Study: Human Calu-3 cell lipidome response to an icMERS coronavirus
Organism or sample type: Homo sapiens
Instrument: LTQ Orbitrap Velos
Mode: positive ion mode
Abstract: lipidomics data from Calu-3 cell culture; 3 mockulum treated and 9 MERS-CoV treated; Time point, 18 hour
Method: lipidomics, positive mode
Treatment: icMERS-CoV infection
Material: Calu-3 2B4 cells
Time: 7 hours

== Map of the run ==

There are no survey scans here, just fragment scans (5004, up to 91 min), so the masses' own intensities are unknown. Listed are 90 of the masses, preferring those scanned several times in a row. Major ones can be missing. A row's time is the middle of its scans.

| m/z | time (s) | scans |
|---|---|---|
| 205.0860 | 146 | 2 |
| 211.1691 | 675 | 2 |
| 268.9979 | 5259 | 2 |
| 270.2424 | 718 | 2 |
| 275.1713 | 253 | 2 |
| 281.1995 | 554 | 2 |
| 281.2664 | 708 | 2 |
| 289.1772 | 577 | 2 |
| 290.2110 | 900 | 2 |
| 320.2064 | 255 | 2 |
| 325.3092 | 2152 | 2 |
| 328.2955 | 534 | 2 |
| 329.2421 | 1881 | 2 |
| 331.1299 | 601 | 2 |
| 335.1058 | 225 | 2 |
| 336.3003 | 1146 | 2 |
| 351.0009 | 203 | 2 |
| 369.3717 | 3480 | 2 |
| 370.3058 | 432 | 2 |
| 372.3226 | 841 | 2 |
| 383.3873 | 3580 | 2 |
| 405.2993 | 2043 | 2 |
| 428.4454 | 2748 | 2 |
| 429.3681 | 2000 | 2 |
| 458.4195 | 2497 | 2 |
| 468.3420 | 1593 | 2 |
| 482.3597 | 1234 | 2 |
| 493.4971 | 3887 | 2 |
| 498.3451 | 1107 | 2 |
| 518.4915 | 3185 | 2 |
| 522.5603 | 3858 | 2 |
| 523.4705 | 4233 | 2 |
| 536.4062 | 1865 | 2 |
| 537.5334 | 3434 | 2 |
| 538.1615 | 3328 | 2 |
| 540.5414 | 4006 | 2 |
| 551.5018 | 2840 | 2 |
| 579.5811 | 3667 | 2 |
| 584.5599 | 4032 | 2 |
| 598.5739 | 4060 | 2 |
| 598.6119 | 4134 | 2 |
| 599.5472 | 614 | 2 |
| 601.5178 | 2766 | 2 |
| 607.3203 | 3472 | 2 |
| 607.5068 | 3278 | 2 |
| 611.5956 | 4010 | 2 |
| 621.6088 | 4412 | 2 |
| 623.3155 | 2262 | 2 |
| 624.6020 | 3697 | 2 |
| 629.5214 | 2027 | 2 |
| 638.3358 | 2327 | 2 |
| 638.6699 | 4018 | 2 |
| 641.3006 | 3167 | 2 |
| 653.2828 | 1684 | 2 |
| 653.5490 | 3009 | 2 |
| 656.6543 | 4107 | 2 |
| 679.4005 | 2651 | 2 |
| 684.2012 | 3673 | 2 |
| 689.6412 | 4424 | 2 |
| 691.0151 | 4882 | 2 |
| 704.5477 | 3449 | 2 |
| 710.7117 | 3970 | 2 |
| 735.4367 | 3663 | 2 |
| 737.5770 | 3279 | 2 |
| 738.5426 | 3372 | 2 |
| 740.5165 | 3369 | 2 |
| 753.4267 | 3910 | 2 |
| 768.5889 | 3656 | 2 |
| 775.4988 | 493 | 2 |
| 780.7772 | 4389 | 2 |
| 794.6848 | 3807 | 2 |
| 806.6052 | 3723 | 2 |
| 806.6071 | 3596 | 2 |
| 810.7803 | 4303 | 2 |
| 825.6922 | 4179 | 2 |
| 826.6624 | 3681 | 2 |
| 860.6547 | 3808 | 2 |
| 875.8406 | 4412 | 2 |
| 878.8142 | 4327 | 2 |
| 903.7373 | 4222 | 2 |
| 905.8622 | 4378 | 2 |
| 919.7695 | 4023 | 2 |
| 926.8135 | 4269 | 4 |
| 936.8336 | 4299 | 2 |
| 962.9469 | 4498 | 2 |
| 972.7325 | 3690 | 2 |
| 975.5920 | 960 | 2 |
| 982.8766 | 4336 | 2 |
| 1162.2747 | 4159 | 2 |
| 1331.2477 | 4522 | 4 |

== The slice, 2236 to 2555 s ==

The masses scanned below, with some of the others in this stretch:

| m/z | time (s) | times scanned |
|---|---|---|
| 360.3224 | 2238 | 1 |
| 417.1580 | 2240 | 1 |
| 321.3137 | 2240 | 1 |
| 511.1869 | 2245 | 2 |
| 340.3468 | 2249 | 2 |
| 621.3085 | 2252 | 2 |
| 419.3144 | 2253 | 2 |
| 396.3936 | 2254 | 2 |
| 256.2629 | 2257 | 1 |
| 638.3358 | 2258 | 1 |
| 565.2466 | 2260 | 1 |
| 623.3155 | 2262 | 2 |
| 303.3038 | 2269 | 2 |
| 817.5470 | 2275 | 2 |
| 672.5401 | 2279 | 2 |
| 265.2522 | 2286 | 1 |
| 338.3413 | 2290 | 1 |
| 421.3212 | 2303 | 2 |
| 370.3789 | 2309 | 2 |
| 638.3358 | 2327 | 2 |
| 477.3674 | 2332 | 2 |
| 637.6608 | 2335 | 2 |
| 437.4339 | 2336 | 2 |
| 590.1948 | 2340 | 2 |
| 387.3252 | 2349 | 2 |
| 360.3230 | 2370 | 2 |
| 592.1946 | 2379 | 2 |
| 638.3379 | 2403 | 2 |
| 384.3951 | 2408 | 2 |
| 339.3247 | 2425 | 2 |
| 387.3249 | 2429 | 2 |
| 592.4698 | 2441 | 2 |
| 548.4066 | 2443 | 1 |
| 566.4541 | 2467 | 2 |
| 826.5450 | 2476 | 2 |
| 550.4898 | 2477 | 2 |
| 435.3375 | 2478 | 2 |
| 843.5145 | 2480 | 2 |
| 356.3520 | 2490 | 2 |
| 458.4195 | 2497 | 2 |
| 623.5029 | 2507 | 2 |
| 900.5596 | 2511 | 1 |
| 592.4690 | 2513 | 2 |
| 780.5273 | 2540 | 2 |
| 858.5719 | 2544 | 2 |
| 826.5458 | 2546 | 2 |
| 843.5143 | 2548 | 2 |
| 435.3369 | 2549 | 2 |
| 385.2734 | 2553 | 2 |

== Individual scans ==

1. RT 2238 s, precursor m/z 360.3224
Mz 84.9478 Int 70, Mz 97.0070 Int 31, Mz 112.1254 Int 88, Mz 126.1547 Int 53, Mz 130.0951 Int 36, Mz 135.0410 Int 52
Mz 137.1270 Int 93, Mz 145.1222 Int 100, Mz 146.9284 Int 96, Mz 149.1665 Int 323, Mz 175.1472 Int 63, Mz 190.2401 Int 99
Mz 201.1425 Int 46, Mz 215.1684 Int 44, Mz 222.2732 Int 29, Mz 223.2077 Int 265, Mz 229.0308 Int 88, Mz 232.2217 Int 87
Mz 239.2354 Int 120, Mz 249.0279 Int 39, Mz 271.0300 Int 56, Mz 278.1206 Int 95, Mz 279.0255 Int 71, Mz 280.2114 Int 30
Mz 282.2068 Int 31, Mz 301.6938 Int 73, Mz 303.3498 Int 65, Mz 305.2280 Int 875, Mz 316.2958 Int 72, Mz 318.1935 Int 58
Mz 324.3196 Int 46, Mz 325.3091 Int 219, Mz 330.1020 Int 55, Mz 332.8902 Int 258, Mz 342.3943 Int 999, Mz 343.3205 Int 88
Composition C22H43NNaO+; not identified further. This ion alone may not settle the call. Some main peaks are unassigned, so the spectrum may be mixed.

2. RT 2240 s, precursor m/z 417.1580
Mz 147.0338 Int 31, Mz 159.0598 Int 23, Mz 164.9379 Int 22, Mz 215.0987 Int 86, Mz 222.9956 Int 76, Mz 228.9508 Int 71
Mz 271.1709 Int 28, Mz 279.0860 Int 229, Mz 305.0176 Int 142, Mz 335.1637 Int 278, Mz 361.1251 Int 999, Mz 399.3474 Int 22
Tentative composition C19H31O6P2+. This scan alone may not settle the call. Some main peaks are unassigned, so the spectrum may be mixed.

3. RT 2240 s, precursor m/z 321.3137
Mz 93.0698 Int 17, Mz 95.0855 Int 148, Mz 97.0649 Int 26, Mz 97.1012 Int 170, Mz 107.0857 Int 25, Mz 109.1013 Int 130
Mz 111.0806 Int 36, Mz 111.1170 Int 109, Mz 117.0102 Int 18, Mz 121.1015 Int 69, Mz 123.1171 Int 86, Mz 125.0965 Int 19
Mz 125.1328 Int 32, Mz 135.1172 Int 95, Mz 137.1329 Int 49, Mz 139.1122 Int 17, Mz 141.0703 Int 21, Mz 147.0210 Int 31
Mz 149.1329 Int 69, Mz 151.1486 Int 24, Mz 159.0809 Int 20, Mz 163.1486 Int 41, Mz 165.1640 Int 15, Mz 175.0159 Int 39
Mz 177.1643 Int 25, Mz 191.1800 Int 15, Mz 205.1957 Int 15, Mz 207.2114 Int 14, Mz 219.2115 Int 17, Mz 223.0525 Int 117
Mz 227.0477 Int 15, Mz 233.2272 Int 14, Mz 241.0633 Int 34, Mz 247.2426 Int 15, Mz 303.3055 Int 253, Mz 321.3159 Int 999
Level 3: related to the [M+H-H2O]+ ion of Lactobacillic acid, CCCCCCC1CC1CCCCCCCCCC(=O)O, with +C3H6 (+42.0470 Da). Ion formula C22H41O+. The scaffold is a hypothesis.
Fragment ions:
- 93.0698: C7H9+
- 95.0855: C7H11+
- 97.0649: C6H9O+
- 97.1012: C7H13+
- 107.0857: C8H11+
- 109.1013: C8H13+
- 111.0806: C7H11O+
- 111.1170: C8H15+
- 121.1015: C9H13+
- 123.1171: C9H15+
- 125.0965: C8H13O+
- 125.1328: C9H17+
- 135.1172: C10H15+
- 137.1329: C10H17+
- 139.1122: C9H15O+
- 149.1329: C11H17+
- 151.1486: C11H19+
- 163.1486: C12H19+
- 165.1640: C12H21+
- 177.1643: C13H21+
- 191.1800: C14H23+
- 205.1957: C15H25+
- 207.2114: C15H27+
- 219.2115: C16H27+
- 233.2272: C17H29+
- 247.2426: C18H31+
- 303.3055: C22H39+
- 321.3159: precursor

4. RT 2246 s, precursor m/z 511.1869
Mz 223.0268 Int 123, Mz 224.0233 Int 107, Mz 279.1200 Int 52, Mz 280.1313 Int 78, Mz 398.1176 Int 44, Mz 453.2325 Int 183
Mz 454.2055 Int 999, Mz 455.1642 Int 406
Formula: undetermined. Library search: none.

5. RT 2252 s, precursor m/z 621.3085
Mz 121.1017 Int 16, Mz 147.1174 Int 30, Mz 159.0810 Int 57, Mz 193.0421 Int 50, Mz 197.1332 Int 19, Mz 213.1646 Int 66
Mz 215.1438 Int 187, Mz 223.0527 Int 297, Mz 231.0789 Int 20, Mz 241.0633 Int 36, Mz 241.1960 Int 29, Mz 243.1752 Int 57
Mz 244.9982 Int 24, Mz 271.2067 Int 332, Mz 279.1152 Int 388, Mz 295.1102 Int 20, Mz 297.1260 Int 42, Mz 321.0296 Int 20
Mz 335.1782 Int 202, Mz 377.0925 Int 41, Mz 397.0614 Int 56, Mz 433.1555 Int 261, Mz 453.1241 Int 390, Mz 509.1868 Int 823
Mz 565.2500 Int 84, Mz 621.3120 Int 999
Ion C33H51O7P2+, likely [M+H]+ of C33H50O7P2; structure open. Class: Benzene and substituted derivatives.
Fragment ions:
- 159.0810: C11H11O+
- 213.1646: C16H21+
- 215.1438: C15H19O+
- 223.0527: C11H12O3P+
- 241.0633: C11H14O4P+
- 243.1752: C17H23O+
- 271.2067: C19H27O+
- 279.1152: C15H20O3P+
- 297.1260: C15H22O4P+
- 335.1782: C19H28O3P+
- 377.0925: C15H23O7P2+
- 397.0614: C17H19O7P2+
- 433.1555: C19H31O7P2+
- 453.1241: C21H27O7P2+
- 509.1868: C25H35O7P2+
- 565.2500: C29H43O7P2+
- 621.3120: precursor

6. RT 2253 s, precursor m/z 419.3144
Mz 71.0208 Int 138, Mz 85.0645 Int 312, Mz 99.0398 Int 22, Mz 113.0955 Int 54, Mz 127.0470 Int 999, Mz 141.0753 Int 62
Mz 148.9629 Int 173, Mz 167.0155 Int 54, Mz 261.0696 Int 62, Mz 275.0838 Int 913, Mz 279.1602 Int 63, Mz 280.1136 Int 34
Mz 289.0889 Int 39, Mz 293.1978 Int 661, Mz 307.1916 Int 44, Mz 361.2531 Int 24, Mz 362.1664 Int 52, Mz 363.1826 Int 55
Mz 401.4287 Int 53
Composition C26H43O4+; not identified further. This scan alone may not settle the call. Some main peaks are unassigned, so the spectrum may be mixed.

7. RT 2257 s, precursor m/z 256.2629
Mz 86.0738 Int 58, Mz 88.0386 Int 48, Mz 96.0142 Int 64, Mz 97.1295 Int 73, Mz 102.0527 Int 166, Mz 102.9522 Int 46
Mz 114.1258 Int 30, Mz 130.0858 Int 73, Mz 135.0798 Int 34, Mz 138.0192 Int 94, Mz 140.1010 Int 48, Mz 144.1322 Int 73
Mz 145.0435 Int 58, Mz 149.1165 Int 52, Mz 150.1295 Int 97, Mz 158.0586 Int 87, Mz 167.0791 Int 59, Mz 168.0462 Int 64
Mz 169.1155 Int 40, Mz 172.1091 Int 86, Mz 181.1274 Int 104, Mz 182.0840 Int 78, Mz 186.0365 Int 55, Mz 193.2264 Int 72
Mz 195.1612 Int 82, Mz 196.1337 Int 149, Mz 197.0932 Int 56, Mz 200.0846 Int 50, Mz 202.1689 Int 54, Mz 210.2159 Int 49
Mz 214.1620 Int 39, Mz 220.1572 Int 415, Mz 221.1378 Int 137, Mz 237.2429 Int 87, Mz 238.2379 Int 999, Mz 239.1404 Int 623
Tentative composition C16H34NO+. Some main peaks are unassigned, so the spectrum may be mixed.

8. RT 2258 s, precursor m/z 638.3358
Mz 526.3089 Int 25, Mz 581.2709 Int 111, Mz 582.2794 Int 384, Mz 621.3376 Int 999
Tentative composition C33H54NO7P2+. This ion alone may not settle the call.
Fragment ions:
- 621.3376: C33H53NO6P2+•

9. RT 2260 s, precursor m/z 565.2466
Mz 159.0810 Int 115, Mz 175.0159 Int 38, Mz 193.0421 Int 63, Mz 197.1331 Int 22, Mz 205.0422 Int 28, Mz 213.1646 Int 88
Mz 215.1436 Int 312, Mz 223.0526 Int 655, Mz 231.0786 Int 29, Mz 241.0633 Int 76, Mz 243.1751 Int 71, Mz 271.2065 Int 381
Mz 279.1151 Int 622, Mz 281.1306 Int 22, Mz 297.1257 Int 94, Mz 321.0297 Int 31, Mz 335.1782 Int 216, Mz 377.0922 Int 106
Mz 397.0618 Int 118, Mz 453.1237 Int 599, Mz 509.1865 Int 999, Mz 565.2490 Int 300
Tentative composition C29H43O7P2+.
Fragment ions:
- 159.0810: C11H11O+
- 213.1646: C16H21+
- 215.1436: C15H19O+
- 223.0526: C11H12O3P+
- 241.0633: C11H14O4P+
- 243.1751: C17H23O+
- 271.2065: C19H27O+
- 279.1151: C15H20O3P+
- 297.1257: C15H22O4P+
- 335.1782: C19H28O3P+
- 377.0922: C15H23O7P2+
- 397.0618: C17H19O7P2+
- 453.1237: C21H27O7P2+
- 509.1865: C25H35O7P2+
- 565.2490: precursor

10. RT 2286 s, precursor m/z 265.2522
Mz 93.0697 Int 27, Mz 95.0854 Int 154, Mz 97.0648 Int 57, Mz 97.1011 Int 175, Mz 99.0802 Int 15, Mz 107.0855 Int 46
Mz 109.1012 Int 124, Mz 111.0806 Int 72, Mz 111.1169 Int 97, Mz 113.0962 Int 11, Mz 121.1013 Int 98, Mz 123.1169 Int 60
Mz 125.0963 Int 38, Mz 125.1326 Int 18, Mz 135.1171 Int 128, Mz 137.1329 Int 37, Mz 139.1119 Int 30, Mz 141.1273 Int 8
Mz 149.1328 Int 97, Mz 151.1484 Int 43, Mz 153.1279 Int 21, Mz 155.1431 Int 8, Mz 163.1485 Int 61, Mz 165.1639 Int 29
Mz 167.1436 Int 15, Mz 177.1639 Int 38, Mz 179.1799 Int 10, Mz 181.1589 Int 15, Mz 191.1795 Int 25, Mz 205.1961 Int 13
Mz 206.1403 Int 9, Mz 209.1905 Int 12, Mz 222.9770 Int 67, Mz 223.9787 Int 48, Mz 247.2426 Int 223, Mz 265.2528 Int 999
Composition C18H33O+; not identified further. Class: Fatty Acyls.
Fragment ions:
- 93.0697: C7H9+
- 95.0854: C7H11+
- 97.0648: C6H9O+
- 97.1011: C7H13+
- 99.0802: C6H11O+
- 107.0855: C8H11+
- 109.1012: C8H13+
- 111.0806: C7H11O+
- 111.1169: C8H15+
- 113.0962: C7H13O+
- 121.1013: C9H13+
- 123.1169: C9H15+
- 125.0963: C8H13O+
- 125.1326: C9H17+
- 135.1171: C10H15+
- 137.1329: C10H17+
- 139.1119: C9H15O+
- 149.1328: C11H17+
- 151.1484: C11H19+
- 153.1279: C10H17O+
- 163.1485: C12H19+
- 165.1639: C12H21+
- 167.1436: C11H19O+
- 177.1639: C13H21+
- 179.1799: C13H23+
- 181.1589: C12H21O+
- 191.1795: C14H23+
- 205.1961: C15H25+
- 209.1905: C14H25O+
- 247.2426: C18H31+
- 265.2528: precursor

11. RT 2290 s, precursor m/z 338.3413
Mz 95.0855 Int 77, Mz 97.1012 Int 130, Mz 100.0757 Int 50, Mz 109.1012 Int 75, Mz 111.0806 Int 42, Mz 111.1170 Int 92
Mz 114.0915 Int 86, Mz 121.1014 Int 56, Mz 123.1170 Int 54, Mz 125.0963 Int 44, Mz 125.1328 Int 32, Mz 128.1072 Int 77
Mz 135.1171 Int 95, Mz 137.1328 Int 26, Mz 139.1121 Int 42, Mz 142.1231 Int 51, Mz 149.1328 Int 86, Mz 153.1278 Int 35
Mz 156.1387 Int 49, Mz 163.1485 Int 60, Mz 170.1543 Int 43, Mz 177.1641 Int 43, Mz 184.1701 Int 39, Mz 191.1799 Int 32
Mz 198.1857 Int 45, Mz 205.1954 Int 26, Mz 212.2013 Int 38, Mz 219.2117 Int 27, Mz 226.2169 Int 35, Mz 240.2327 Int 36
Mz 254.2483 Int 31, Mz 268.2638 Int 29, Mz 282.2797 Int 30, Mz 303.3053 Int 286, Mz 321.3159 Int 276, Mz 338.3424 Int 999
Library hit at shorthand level: FA 22:1 amide | C22H43NO | [M+H]+. The chain is known only by its carbons and double bonds. Class: fatty acid amide.
Fragment ions:
- 97.1012: C7H13+
- 109.1012: C8H13+
- 111.1170: C8H15+
- 114.0915: C6H12NO+
- 121.1014: C9H13+
- 123.1170: C9H15+
- 125.1328: C9H17+
- 128.1072: C7H14NO+
- 135.1171: C10H15+
- 137.1328: C10H17+
- 139.1121: C9H15O+
- 142.1231: C8H16NO+
- 149.1328: C11H17+
- 153.1278: C10H17O+
- 156.1387: C9H18NO+
- 163.1485: C12H19+
- 170.1543: C10H20NO+
- 177.1641: C13H21+
- 184.1701: C11H22NO+
- 198.1857: C12H24NO+
- 212.2013: C13H26NO+
- 226.2169: C14H28NO+
- 240.2327: C15H30NO+
- 254.2483: C16H32NO+
- 268.2638: C17H34NO+
- 282.2797: C18H36NO+
- 303.3053: C22H39+
- 321.3159: C22H41O+
- 338.3424: precursor

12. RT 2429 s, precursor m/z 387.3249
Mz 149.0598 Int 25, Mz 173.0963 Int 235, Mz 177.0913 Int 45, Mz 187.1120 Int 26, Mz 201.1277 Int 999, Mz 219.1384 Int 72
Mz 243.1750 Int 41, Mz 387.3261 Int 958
Tentative composition C26H43O2+.
Fragment ions:
- 173.0963: C12H13O+
- 177.0913: C11H13O2+
- 201.1277: C14H17O+
- 219.1384: C14H19O2+
- 243.1750: C17H23O+
- 387.3261: precursor

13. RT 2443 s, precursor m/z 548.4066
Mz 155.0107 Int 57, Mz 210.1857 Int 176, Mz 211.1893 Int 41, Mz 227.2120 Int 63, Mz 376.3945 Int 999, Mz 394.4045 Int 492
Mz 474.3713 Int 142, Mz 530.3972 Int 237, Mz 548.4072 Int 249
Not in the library, but it fragments like LPE O-18:2 offset by +84.0939 = +C6H12. Likely C29H58NO6P, observed as [M+H]+. Likely change: C6H12 more (longer chain). The link is tentative.
Fragment ions:
- 155.0107: C3H8O5P+
- 376.3945: C26H50N+
- 394.4045: C26H52NO+
- 474.3713: C26H53NO4P+
- 548.4072: precursor

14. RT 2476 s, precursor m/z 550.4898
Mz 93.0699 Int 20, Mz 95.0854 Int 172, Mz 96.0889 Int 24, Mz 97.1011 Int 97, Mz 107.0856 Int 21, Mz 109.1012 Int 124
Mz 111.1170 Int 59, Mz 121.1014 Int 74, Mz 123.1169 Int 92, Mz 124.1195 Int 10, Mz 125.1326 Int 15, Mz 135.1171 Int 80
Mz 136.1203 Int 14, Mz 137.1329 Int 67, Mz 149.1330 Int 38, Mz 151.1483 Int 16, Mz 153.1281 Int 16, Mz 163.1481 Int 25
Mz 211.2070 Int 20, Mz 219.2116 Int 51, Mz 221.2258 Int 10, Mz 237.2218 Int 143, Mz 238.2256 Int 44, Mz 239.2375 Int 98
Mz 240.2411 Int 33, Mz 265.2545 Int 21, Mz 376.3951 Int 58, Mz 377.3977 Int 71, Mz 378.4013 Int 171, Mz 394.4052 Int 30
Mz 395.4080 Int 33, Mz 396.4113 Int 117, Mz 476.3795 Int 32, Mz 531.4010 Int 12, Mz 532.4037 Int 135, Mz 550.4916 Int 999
Small ions: 163.1481 C12H19+, 153.1281 C10H17O+, 151.1483 C11H19+, 149.1330 C11H17+, 137.1329 C10H17+, 135.1171 C10H15+, 125.1326 C9H17+, 123.1169 C9H15+, 121.1014 C9H13+, 111.1170 C8H15+, 109.1012 C8H13+, 107.0856 C8H11+, 97.1011 C7H13+, 95.0854 C7H11+, 93.0699 C7H9+. Formula: undetermined. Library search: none.

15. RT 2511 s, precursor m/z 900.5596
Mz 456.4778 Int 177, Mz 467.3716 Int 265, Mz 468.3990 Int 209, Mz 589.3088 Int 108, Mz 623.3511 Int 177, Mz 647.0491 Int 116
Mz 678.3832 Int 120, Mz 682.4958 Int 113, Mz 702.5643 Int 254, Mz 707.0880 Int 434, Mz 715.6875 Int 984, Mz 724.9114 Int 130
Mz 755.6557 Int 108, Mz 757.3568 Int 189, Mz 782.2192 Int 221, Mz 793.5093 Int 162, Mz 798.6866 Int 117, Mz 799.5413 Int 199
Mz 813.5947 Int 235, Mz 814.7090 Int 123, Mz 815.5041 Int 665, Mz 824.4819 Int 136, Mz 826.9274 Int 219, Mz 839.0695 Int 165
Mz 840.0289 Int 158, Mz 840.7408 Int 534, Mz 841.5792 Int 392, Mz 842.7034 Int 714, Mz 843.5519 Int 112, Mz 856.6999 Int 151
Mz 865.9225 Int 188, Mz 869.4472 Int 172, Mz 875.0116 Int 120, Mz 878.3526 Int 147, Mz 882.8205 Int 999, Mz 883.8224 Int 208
Tentative composition C47H83NO13P+. This ion alone may not settle the call. Some main peaks are unassigned, so the spectrum may be mixed.

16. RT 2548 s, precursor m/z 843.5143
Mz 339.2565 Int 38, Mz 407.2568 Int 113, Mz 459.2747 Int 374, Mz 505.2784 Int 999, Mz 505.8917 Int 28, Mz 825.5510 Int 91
Tentative composition C46H77NaO10P+. This scan alone may not settle the call.

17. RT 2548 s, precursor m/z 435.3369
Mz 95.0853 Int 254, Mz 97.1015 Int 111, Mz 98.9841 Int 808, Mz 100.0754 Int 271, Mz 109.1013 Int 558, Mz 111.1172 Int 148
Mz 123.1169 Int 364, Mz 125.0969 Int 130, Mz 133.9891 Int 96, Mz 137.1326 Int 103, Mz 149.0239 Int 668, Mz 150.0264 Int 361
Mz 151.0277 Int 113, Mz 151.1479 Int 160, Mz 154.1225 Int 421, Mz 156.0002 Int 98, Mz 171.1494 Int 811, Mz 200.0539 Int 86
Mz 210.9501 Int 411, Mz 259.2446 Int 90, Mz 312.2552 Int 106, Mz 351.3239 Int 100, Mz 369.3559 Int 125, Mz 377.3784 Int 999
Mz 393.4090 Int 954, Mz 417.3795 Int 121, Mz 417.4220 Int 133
Small ions: 171.1494 C9H19N2O+, 151.1479 C11H19+, 137.1326 C10H17+, 125.0969 C8H13O+, 123.1169 C9H15+, 111.1172 C8H15+, 109.1013 C8H13+, 97.1015 C7H13+, 95.0853 C7H11+. Formula: undetermined. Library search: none.

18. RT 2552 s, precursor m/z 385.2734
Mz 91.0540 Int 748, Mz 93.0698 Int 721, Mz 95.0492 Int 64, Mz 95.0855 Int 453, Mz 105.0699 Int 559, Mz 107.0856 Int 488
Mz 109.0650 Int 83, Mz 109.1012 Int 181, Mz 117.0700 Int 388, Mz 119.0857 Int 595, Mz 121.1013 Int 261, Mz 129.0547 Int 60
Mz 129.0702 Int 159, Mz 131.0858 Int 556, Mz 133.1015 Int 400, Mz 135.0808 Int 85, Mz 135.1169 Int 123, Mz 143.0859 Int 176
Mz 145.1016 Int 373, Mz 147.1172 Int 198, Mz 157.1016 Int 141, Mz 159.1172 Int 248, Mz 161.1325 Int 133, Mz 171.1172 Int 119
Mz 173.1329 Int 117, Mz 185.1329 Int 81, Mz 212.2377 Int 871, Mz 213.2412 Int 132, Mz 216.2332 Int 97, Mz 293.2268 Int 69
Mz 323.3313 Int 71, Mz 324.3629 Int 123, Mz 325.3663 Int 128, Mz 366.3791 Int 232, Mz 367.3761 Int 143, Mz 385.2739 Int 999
Composition C25H37O3+; not identified further.
Fragment ions:
- 91.0540: C7H7+
- 93.0698: C7H9+
- 95.0492: C6H7O+
- 95.0855: C7H11+
- 105.0699: C8H9+
- 107.0856: C8H11+
- 109.0650: C7H9O+
- 109.1012: C8H13+
- 117.0700: C9H9+
- 119.0857: C9H11+
- 121.1013: C9H13+
- 129.0547: C6H9O3+
- 129.0702: C10H9+
- 131.0858: C10H11+
- 133.1015: C10H13+
- 135.0808: C9H11O+
- 135.1169: C10H15+
- 143.0859: C11H11+
- 145.1016: C11H13+
- 147.1172: C11H15+
- 157.1016: C12H13+
- 159.1172: C12H15+
- 161.1325: C12H17+
- 171.1172: C13H15+
- 173.1329: C13H17+
- 185.1329: C14H17+
- 293.2268: C22H29+
- 385.2739: precursor

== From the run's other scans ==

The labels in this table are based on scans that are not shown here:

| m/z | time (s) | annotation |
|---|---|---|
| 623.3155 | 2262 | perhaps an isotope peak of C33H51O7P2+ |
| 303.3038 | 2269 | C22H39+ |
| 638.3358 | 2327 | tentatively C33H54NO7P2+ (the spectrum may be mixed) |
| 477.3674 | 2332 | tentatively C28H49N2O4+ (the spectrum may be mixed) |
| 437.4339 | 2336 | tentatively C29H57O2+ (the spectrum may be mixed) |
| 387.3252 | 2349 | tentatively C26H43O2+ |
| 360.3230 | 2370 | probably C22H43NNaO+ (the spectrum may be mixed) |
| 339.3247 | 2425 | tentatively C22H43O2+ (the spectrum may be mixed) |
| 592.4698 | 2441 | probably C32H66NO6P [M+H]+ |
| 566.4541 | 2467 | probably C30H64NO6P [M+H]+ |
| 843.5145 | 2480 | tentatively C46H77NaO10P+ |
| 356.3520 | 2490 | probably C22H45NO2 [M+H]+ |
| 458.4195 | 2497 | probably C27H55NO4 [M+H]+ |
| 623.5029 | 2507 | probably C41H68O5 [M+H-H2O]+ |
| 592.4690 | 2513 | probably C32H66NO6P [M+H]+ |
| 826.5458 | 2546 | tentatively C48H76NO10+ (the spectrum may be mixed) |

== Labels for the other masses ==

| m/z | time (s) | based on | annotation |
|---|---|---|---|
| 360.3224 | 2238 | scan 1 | probably C22H43NNaO+ (the spectrum may be mixed) |
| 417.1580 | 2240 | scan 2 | tentatively C19H31O6P2+ (the spectrum may be mixed) |
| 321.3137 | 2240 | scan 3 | C22H41O+ |
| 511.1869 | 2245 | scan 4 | unknown |
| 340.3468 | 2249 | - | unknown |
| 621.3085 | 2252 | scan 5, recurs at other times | probably C33H50O7P2 [M+H]+ (perhaps background, or a peak's tail) |
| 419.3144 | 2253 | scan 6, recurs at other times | probably C26H43O4+ (the spectrum may be mixed) (perhaps background, or a peak's tail) |
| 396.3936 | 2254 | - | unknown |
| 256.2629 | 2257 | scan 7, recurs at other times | tentatively C16H34NO+ (the spectrum may be mixed) (perhaps background, or a peak's tail) |
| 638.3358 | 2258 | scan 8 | tentatively C33H54NO7P2+ |
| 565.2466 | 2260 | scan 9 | tentatively C29H43O7P2+ |
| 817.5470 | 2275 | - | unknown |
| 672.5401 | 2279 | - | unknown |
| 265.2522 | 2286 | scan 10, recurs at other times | C18H33O+ (perhaps background, or a peak's tail) |
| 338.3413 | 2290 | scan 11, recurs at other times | putatively FA 22:1 amide, C22H43NO [M+H]+, usually a lab contaminant (perhaps background, or a peak's tail) |
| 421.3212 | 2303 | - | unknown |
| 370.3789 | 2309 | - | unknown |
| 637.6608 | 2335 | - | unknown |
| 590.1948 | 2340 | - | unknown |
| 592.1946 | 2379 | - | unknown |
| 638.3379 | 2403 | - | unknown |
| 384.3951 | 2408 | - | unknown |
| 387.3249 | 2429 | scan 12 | tentatively C26H43O2+ |
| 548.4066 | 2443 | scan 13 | probably C29H58NO6P [M+H]+ |
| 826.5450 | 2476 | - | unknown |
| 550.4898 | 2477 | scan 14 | unknown |
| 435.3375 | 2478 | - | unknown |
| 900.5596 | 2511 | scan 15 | tentatively C47H83NO13P+ (the spectrum may be mixed) |
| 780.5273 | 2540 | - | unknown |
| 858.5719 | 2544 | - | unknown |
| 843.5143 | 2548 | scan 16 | tentatively C46H77NaO10P+ |
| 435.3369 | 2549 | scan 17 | unknown |
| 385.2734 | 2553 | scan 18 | C25H37O3+ |